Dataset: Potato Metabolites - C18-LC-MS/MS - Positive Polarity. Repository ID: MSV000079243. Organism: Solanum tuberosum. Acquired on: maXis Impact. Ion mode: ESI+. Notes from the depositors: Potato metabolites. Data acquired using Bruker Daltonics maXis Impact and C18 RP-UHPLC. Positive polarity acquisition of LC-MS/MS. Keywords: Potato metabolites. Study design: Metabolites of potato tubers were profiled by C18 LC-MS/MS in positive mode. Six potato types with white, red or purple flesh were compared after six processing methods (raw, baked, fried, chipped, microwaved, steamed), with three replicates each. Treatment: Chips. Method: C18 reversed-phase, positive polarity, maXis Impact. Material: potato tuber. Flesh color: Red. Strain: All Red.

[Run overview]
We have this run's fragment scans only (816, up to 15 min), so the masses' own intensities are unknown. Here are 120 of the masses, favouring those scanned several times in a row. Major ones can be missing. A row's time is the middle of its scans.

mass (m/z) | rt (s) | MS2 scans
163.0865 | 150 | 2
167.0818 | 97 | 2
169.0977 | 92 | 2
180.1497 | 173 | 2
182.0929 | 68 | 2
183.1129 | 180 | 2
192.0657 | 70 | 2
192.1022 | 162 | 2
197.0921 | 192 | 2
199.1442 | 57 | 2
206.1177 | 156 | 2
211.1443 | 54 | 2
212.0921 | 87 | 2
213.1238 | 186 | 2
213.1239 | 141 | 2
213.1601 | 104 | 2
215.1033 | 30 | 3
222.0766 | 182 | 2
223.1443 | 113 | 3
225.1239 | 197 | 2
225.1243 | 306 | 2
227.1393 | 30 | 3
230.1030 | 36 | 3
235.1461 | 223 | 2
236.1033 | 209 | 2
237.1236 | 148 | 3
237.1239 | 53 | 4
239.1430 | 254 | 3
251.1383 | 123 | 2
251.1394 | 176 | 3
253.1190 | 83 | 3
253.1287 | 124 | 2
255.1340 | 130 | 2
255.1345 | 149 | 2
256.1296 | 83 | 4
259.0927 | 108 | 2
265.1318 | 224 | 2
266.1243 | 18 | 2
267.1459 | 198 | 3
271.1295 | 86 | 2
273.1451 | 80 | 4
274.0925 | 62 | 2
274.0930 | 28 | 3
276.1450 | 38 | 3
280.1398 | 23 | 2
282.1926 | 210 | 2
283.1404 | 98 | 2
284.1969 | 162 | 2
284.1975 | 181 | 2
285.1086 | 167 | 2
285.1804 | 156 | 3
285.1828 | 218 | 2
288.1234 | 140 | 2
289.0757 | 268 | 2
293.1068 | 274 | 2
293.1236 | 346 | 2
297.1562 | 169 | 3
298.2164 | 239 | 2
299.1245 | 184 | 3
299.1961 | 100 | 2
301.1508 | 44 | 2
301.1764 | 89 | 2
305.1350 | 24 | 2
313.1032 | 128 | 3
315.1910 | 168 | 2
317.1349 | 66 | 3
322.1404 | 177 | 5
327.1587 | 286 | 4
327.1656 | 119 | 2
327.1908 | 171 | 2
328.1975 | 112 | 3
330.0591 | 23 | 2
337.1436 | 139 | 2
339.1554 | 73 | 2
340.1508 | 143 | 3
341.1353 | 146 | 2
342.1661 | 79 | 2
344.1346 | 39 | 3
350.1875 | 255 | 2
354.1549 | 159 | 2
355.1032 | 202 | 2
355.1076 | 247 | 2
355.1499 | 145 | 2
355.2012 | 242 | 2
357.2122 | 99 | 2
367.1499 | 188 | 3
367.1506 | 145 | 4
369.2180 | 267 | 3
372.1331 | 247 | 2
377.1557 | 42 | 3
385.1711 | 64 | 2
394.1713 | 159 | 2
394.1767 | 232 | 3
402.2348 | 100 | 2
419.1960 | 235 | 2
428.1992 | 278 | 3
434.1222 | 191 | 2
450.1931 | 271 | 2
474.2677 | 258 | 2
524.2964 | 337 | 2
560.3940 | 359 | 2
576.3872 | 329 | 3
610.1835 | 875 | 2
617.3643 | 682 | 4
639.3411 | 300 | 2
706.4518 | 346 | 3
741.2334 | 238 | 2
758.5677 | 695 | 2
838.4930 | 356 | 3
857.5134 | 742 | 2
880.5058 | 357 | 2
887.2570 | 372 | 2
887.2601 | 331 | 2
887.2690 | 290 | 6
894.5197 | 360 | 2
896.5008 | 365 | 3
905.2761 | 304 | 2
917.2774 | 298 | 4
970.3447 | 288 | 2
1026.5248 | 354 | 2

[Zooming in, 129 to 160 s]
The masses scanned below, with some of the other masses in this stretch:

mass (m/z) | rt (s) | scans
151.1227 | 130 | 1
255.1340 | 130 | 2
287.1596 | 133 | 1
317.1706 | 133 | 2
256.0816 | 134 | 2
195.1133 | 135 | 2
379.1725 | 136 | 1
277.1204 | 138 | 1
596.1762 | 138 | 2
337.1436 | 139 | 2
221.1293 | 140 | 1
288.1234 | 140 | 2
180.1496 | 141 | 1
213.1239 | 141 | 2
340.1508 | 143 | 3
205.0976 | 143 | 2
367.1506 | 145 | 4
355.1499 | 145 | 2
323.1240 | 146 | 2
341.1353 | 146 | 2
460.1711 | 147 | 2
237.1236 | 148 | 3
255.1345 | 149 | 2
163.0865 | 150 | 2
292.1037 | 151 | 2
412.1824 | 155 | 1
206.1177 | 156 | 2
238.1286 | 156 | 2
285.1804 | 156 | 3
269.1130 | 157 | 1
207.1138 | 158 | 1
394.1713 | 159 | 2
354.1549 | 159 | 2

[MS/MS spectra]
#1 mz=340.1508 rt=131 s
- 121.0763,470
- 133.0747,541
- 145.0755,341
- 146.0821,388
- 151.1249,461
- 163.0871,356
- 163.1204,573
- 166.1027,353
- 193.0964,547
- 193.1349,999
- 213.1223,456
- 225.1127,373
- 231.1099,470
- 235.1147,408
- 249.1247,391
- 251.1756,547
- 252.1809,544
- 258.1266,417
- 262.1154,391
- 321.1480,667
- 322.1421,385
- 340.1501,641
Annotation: Ion C15H22N3O6+, likely [M+H]+ of C15H21N3O6; structure open. This scan alone may not settle the call.
Annotated peaks:
- 340.1501: C15H22N3O6+ precursor
- 249.1247: C13H17N2O3+ (loss of C2H5NO3)
- 225.1127: C12H17O4+
- 213.1223: C10H17N2O3+
- 193.0964: C10H13N2O2+
- 163.0871: C9H11N2O+
- 146.0821: C6H12NO3+
- 145.0755: C9H9N2+
- 133.0747: C8H9N2+
- 121.0763: C7H9N2+

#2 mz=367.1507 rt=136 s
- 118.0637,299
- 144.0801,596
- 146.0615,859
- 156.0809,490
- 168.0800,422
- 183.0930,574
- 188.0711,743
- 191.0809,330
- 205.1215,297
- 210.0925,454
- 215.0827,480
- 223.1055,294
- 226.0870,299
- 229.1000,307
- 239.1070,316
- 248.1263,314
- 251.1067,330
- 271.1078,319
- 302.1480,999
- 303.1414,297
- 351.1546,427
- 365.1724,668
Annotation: The ion is C17H23N2O7+. This scan alone may not settle the call.
Annotated peaks:
- 271.1078: C15H15N2O3+
- 248.1263: C14H18NO3+
- 239.1070: C16H15O2+
- 226.0870: C14H12NO2+
- 215.0827: C12H11N2O2+
- 210.0925: C14H12NO+
- 205.1215: C13H17O2+
- 191.0809: C10H11N2O2+
- 188.0711: C11H10NO2+
- 183.0930: C12H11N2+
- 168.0800: C12H10N+
- 156.0809: C11H10N+
- 144.0801: C10H10N+

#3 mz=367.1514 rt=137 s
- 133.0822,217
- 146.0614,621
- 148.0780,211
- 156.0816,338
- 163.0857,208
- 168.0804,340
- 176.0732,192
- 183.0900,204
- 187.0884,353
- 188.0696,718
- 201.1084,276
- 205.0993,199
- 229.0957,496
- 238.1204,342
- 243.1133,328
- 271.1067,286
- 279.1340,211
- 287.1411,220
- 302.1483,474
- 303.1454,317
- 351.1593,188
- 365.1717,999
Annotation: The ion is C17H23N2O7+. This scan alone may not settle the call.

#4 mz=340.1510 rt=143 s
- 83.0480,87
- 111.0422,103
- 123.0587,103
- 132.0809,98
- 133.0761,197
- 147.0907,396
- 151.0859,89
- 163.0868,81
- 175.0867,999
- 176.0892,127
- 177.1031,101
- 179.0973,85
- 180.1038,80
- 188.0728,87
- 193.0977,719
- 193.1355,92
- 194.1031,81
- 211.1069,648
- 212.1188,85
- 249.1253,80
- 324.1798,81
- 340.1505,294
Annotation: Ion C15H22N3O6+, likely [M+H]+ of C15H21N3O6; structure open.
Annotated peaks:
- 340.1505: C15H22N3O6+ precursor
- 212.1188: C13H14N3+
- 211.1069: C10H15N2O3+
- 193.0977: C10H13N2O2+
- 177.1031: C10H13N2O+
- 175.0867: C10H11N2O+
- 163.0868: C9H11N2O+
- 151.0859: C8H11N2O+
- 147.0907: C9H11N2+
- 133.0761: C8H9N2+
- 132.0809: C9H10N+
- 111.0422: C4H5N3O+•

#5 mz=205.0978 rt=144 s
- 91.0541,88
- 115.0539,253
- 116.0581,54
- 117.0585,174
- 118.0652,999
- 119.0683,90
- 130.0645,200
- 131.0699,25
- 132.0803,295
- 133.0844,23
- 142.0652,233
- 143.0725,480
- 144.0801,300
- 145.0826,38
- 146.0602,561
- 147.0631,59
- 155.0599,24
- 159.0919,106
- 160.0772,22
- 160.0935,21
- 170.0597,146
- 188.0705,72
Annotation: Tryptophan, C11H12N2O2, [M+H]+, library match (level 2). SMILES NC(Cc1c[nH]c2ccccc12)C(=O)O.
Annotated peaks:
- 188.0705: C11H10NO2+ (loss of NH3)
- 170.0597: C11H8NO+ (loss of H2O + NH3)
- 159.0919: C10H11N2+ tryptophan immonium
- 146.0602: C9H8NO+ (loss of C2H5NO)
- 144.0801: C10H10N+ (loss of CH3NO2)
- 143.0725: C10H9N+•
- 142.0652: C10H8N+ (loss of CH5NO2)
- 132.0803: C9H10N+ from *Cc1c[nH]c2ccccc12
- 130.0645: C9H8N+ indolylmethyl (quinolinium)
- 118.0652: C8H8N+ from *c1c[nH]c2ccccc12
- 115.0539: C9H7+ (loss of C2H6N2O2)
- 91.0541: C7H7+

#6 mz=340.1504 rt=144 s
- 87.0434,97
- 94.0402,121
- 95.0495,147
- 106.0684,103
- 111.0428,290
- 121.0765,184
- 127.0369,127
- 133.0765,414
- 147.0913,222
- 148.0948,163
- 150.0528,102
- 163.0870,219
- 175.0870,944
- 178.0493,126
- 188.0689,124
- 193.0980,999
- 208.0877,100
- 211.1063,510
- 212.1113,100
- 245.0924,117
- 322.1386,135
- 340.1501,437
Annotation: Ion C15H22N3O6+, likely [M+H]+ of C15H21N3O6; structure open.
Annotated peaks:
- 340.1501: C15H22N3O6+ precursor
- 322.1386: C15H20N3O5+ (loss of H2O)
- 245.0924: C13H13N2O3+
- 211.1063: C10H15N2O3+
- 208.0877: C13H10N3+
- 193.0980: C10H13N2O2+
- 178.0493: C9H8NO3+
- 175.0870: C10H11N2O+
- 163.0870: C9H11N2O+
- 147.0913: C9H11N2+
- 133.0765: C8H9N2+
- 127.0369: C4H5N3O2+•
- 121.0765: C7H9N2+
- 95.0495: C6H7O+
- 94.0402: C4H4N3+
- 87.0434: C4H7O2+

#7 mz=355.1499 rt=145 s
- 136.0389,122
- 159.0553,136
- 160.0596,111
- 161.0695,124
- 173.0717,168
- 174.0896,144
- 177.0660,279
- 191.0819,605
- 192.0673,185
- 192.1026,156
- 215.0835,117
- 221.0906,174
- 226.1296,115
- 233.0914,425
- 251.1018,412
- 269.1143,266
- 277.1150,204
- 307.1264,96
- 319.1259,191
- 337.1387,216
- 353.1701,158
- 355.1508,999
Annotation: Likely calcium adduct ion: CaC13H28N2O5Na+.

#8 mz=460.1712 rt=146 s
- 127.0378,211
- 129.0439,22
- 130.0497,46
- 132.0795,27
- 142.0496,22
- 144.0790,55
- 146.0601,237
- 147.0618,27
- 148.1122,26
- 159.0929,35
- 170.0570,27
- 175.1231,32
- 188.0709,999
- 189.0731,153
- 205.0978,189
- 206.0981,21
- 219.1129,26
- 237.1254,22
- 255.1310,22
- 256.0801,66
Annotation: Tentative composition C22H26N3O8+.
Annotated peaks:
- 256.0801: C11H14NO6+
- 205.0978: C11H13N2O2+
- 188.0709: C11H10NO2+
- 146.0601: C9H8NO+
- 130.0497: C5H8NO3+

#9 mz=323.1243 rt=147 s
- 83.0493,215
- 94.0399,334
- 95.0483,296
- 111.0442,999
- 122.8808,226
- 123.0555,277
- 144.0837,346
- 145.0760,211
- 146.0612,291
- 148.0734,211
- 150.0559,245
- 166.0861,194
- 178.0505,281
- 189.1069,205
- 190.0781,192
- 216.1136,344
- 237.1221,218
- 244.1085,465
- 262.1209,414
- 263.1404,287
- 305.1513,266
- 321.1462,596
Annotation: This mass peaks at the same time as that of scan 1, and together they fit one molecule, C15H21N3O6, as [M+H]+ there and [M+H-NH3]+ here. That would make the ion C15H19N2O6+.

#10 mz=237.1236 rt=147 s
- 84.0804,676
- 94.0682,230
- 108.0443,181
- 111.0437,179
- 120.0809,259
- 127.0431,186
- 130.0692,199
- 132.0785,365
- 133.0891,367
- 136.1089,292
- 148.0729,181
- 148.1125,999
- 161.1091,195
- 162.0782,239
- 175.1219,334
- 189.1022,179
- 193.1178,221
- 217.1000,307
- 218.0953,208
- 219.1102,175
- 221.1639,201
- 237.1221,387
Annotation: Ion C12H17N2O3+, likely [M+H]+ of C12H16N2O3; structure open.
Annotated peaks:
- 237.1221: C12H17N2O3+ precursor
- 189.1022: C11H13N2O+ (loss of CH4O2)
- 175.1219: C11H15N2+ (loss of CH2O3)
- 162.0782: C9H10N2O+•
- 148.1125: C10H14N+ (loss of C2H3NO3)
- 133.0891: C9H11N+•
- 120.0809: C8H10N+
- 111.0437: C6H7O2+
- 108.0443: C6H6NO+
- 84.0804: C5H10N+

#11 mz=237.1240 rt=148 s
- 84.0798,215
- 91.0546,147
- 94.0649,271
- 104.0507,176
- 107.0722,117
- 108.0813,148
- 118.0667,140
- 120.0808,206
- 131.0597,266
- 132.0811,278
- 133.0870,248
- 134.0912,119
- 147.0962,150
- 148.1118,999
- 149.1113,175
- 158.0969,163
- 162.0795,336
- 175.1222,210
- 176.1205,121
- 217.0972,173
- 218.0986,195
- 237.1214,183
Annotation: Ion C12H17N2O3+, likely [M+H]+ of C12H16N2O3; structure open.
Annotated peaks:
- 237.1214: C12H17N2O3+ precursor
- 175.1222: C11H15N2+ (loss of CH2O3)
- 162.0795: C9H10N2O+•
- 158.0969: C11H12N+ (loss of CH5NO3)
- 148.1118: C10H14N+ (loss of C2H3NO3)
- 132.0811: C9H10N+
- 131.0597: C8H7N2+
- 120.0808: C8H10N+
- 108.0813: C7H10N+
- 107.0722: C7H9N+•
- 94.0649: C6H8N+
- 91.0546: C7H7+
- 84.0798: C5H10N+

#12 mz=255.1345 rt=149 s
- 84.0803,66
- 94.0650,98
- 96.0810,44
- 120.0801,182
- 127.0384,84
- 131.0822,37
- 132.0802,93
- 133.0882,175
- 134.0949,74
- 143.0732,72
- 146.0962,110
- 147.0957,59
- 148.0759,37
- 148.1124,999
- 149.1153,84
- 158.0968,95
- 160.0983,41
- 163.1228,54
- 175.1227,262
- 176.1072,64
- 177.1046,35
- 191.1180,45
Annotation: Ion C12H19N2O4+, likely [M+H]+ of C12H18N2O4; structure open.
Annotated peaks:
- 191.1180: C11H15N2O+ (loss of CH2O2 + H2O)
- 176.1072: C11H14NO+ (loss of CH5NO3)
- 175.1227: C11H15N2+ (loss of CH4O4)
- 163.1228: C10H15N2+ (loss of C2H4O4)
- 158.0968: C11H12N+
- 148.1124: C10H14N+
- 146.0962: C10H12N+
- 133.0882: C9H11N+•
- 132.0802: C9H10N+
- 127.0384: C6H7O3+
- 120.0801: C8H10N+
- 96.0810: C6H10N+
- 94.0650: C6H8N+
- 84.0803: C5H10N+

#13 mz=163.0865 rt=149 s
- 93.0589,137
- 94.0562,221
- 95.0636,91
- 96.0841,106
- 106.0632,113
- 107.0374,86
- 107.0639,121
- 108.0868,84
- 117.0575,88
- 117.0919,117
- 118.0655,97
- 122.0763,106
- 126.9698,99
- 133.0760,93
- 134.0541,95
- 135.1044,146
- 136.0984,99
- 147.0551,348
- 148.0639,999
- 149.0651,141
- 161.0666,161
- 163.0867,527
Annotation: Ion C9H11N2O+, likely [M+H]+ of C9H10N2O; structure open.

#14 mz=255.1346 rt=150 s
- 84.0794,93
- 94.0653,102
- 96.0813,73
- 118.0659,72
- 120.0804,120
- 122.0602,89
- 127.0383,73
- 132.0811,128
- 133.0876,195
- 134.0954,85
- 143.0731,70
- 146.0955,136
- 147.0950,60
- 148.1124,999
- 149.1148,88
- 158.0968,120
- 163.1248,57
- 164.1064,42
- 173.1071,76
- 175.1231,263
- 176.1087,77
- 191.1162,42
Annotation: Ion C12H19N2O4+, likely [M+H]+ of C12H18N2O4; structure open.
Annotated peaks:
- 175.1231: C11H15N2+ (loss of CH4O4)
- 173.1071: C11H13N2+
- 164.1064: C10H14NO+ (loss of C2H5NO3)
- 158.0968: C11H12N+
- 148.1124: C10H14N+
- 146.0955: C10H12N+
- 134.0954: C9H12N+
- 133.0876: C9H11N+•
- 132.0811: C9H10N+
- 127.0383: C6H7O3+
- 122.0602: C7H8NO+
- 120.0804: C8H10N+
- 118.0659: C8H8N+
- 96.0813: C6H10N+
- 94.0653: C6H8N+

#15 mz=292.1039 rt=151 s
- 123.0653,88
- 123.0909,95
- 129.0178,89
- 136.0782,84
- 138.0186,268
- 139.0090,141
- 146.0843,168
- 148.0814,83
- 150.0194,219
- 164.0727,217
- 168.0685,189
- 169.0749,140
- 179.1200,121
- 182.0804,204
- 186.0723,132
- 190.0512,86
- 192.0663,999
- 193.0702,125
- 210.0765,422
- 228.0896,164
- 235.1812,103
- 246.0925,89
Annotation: Ion C11H18NO8+, likely [M+H]+ of C11H17NO8; structure open. This scan alone may not settle the call.
Candidates for C11H17NO8 [M+H]+, with the chance of each:
- CC(C)C(NC(=O)CC(O)(CC(=O)O)C(=O)O)C(=O)O (in silico), p=7%
- CC(C)C(NC(=O)C(O)(CC(=O)O)CC(=O)O)C(=O)O (in silico), p=6%
- not listed, p=87%
Annotated peaks:
- 210.0765: C10H12NO4+
- 192.0663: C10H10NO3+
- 190.0512: C10H8NO3+
- 182.0804: C9H12NO3+
- 150.0194: C7H4NO3+
- 138.0186: C6H4NO3+
- 129.0178: C5H5O4+
- 123.0653: C4H11O4+

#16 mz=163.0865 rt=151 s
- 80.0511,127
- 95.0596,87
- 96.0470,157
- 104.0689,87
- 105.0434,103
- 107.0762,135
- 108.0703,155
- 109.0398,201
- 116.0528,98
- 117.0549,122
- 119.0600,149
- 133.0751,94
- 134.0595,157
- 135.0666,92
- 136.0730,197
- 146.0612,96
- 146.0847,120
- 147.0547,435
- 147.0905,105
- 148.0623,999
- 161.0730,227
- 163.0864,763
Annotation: Ion C9H11N2O+, likely [M+H]+ of C9H10N2O; structure open.
Annotated peaks:
- 163.0864: C9H11N2O+ precursor
- 148.0623: C8H8N2O+•
- 147.0547: C8H7N2O+ (loss of CH4)
- 146.0847: C9H10N2+•
- 134.0595: C8H8NO+ (loss of CH3N)
- 133.0751: C8H9N2+ (loss of CH2O)
- 119.0600: C7H7N2+ (loss of C2H4O)
- 109.0398: C5H5N2O+ (loss of C4H6)
- 105.0434: C6H5N2+ (loss of C3H6O)
- 95.0596: C5H7N2+ (loss of C4H4O)

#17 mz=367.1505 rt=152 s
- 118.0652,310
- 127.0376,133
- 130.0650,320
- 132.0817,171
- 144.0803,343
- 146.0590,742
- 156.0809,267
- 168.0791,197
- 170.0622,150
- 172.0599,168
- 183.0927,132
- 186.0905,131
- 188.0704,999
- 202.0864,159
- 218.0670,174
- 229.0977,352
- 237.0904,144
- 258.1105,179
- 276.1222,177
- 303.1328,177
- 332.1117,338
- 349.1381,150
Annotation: Level 3: C17H22N2O7 | [M+H]+ | 1-beta-D-Glucopyranosyl-L-tryptophan or isomer | NC(Cc1cn(C2OC(CO)C(O)C(O)C2O)c2ccccc12)C(=O)O.
Annotated peaks:
- 332.1117: C17H18NO6+ (loss of H2O + NH3)
- 303.1328: C16H19N2O4+ (loss of CH2O2 + H2O)
- 276.1222: C15H18NO4+ (loss of C2H5NO3)
- 258.1105: C15H16NO3+
- 229.0977: C13H13N2O2+
- 218.0670: C8H12NO6+
- 202.0864: C12H12NO2+
- 188.0704: C11H10NO2+
- 186.0905: C12H12NO+
- 183.0927: C12H11N2+
- 172.0599: C7H10NO4+
- 168.0791: C9H12O3+•
- 156.0809: C11H10N+
- 146.0590: C9H8NO+
- 144.0803: C10H10N+
- 132.0817: C9H10N+
- 130.0650: C9H8N+
- 118.0652: C8H8N+

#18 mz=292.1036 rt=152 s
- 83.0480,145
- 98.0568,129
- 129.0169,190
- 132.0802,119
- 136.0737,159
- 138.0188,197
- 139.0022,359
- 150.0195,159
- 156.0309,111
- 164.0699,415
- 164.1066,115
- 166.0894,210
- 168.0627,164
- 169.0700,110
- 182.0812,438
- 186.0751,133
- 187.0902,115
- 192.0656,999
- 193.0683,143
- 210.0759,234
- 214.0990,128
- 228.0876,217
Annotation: Tentative composition C11H18NO8+.
Annotated peaks:
- 228.0876: C10H14NO5+ (loss of CH2O2 + H2O)
- 210.0759: C10H12NO4+
- 192.0656: C10H10NO3+
- 186.0751: C8H12NO4+
- 182.0812: C9H12NO3+
- 169.0700: C5H13O6+
- 164.0699: C9H10NO2+
- 150.0195: C7H4NO3+
- 138.0188: C6H4NO3+
- 132.0802: C9H10N+
- 129.0169: C5H5O4+
- 83.0480: C5H7O+

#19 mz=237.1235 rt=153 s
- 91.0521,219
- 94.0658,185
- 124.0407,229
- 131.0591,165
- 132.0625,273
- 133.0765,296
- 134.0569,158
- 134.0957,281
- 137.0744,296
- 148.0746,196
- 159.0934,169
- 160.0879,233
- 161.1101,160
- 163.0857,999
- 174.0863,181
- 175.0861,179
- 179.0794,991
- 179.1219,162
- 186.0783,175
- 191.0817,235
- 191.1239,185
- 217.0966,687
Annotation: Elutes with scan 12, and the two masses fit one molecule, C12H18N2O4, as [M+H]+ there and [M+H-H2O]+ here. The ion is then C12H17N2O3+.

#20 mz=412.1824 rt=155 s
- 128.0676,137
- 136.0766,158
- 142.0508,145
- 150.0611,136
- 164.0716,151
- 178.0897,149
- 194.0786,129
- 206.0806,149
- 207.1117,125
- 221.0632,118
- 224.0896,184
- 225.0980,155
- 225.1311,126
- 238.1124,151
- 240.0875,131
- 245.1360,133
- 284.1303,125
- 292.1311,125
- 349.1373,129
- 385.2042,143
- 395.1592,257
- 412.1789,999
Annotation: Tentative composition C17H26N5O7+. This ion alone may not settle the call.
Annotated peaks:
- 412.1789: C17H26N5O7+ precursor
- 240.0875: C11H14NO5+
- 207.1117: C11H15N2O2+
- 206.0806: C11H12NO3+
- 164.0716: C9H10NO2+
- 142.0508: C6H8NO3+
- 136.0766: C8H10NO+

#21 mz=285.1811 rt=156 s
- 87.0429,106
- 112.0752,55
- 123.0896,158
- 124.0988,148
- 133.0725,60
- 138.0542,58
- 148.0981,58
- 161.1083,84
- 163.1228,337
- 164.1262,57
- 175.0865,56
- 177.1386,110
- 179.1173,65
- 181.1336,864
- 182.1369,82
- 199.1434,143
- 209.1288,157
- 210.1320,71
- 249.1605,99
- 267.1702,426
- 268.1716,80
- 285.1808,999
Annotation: The ion is C14H25N2O4+.
Annotated peaks:
- 285.1808: C14H25N2O4+ precursor
- 267.1702: C14H23N2O3+ (loss of H2O)
- 249.1605: C14H21N2O2+ (loss of 2 H2O)
- 209.1288: C11H17N2O2+ (loss of C3H8O2)
- 199.1434: C10H19N2O2+ (loss of C4H6O2)
- 181.1336: C10H17N2O+
- 179.1173: C10H15N2O+
- 177.1386: C11H17N2+
- 163.1228: C10H15N2+
- 138.0542: C7H8NO2+
- 112.0752: C6H10NO+
- 87.0429: C4H7O2+

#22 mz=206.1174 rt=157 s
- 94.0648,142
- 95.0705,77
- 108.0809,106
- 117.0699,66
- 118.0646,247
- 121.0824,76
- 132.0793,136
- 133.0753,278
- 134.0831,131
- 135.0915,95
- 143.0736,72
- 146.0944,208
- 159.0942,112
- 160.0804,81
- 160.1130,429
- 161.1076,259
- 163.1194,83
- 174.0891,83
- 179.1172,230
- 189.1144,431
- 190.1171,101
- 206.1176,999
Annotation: Ion C12H16NO2+, likely [M+H]+ of C12H15NO2; structure open.

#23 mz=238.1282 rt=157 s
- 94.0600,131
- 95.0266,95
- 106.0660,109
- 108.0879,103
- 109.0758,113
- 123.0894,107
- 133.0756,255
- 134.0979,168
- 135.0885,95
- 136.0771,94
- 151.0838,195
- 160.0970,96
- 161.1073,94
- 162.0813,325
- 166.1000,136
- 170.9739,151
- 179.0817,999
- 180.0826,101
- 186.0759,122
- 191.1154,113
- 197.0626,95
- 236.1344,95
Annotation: By mass alone: 133.0756 C8H9N2+, 109.0758 C6H9N2+, 106.0660 C7H8N+. No formula scored well. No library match.

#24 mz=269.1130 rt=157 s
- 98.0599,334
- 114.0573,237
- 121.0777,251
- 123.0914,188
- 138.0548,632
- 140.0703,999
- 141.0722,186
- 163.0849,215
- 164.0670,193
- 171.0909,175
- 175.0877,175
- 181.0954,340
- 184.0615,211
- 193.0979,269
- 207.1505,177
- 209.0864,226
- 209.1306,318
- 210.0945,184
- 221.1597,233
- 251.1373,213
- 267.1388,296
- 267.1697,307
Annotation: Ion C12H17N2O5+, likely [M+H]+ of C12H16N2O5; structure open.
Annotated peaks:
- 193.0979: C10H13N2O2+ (loss of C2H4O3)
- 184.0615: C8H10NO4+ (loss of C4H7NO)
- 175.0877: C10H11N2O+ (loss of C2H6O4)
- 171.0909: C11H11N2+
- 140.0703: C7H10NO2+
- 138.0548: C7H8NO2+
- 123.0914: C7H11N2+
- 98.0599: C5H8NO+

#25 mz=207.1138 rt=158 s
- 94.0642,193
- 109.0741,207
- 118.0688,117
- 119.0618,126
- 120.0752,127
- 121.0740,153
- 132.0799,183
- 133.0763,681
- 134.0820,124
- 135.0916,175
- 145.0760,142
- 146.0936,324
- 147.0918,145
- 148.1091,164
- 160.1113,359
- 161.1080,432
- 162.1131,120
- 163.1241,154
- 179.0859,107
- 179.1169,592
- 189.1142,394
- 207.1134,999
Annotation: Ion C11H15N2O2+, likely [M+H]+ of C11H14N2O2; structure open.

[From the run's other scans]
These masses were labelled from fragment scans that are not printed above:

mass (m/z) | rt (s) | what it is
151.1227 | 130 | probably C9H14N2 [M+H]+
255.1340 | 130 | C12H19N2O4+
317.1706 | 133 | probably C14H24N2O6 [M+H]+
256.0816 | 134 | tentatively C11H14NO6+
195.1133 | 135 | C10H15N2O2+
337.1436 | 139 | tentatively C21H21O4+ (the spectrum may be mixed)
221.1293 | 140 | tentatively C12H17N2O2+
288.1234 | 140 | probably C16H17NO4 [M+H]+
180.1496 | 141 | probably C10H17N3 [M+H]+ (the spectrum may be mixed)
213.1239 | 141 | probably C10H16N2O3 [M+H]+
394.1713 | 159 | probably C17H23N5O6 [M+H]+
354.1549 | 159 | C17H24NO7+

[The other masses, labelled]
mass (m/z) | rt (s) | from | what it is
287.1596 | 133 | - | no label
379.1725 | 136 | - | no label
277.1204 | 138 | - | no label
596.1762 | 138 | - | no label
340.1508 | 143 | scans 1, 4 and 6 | probably C15H21N3O6 [M+H]+
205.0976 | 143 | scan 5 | putatively Tryptophan, C11H12N2O2 [M+H]+
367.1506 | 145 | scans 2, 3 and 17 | tentatively 1-beta-D-Glucopyranosyl-L-tryptophan or an isomer, C17H22N2O7 [M+H]+
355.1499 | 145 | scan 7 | probably a calcium adduct ion
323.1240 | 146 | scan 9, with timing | probably [M+H-NH3]+ of the molecule that gives 340.1508 (C15H21N3O6)
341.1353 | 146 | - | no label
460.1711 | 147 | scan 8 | tentatively C22H26N3O8+
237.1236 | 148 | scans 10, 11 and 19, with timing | probably [M+H-H2O]+ of the molecule that gives 255.1345 (C12H18N2O4)
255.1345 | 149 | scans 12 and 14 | probably C12H18N2O4 [M+H]+
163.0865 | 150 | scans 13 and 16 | probably C9H10N2O [M+H]+
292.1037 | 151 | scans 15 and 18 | probably C11H17NO8 [M+H]+
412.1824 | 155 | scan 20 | tentatively C17H26N5O7+
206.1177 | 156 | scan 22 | probably C12H15NO2 [M+H]+
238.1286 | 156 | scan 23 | no label
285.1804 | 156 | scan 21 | C14H25N2O4+
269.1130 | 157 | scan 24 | probably C12H16N2O5 [M+H]+
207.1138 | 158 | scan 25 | probably C11H14N2O2 [M+H]+

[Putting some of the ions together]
- At 143 s, 2 masses probably come from one molecule, C15H21N3O6: 340.1508 [M+H]+ and 323.1240 [M+H-NH3]+.
- At 149 s, 2 masses probably come from one molecule, C12H18N2O4: 255.1345 [M+H]+ and 237.1236 [M+H-H2O]+.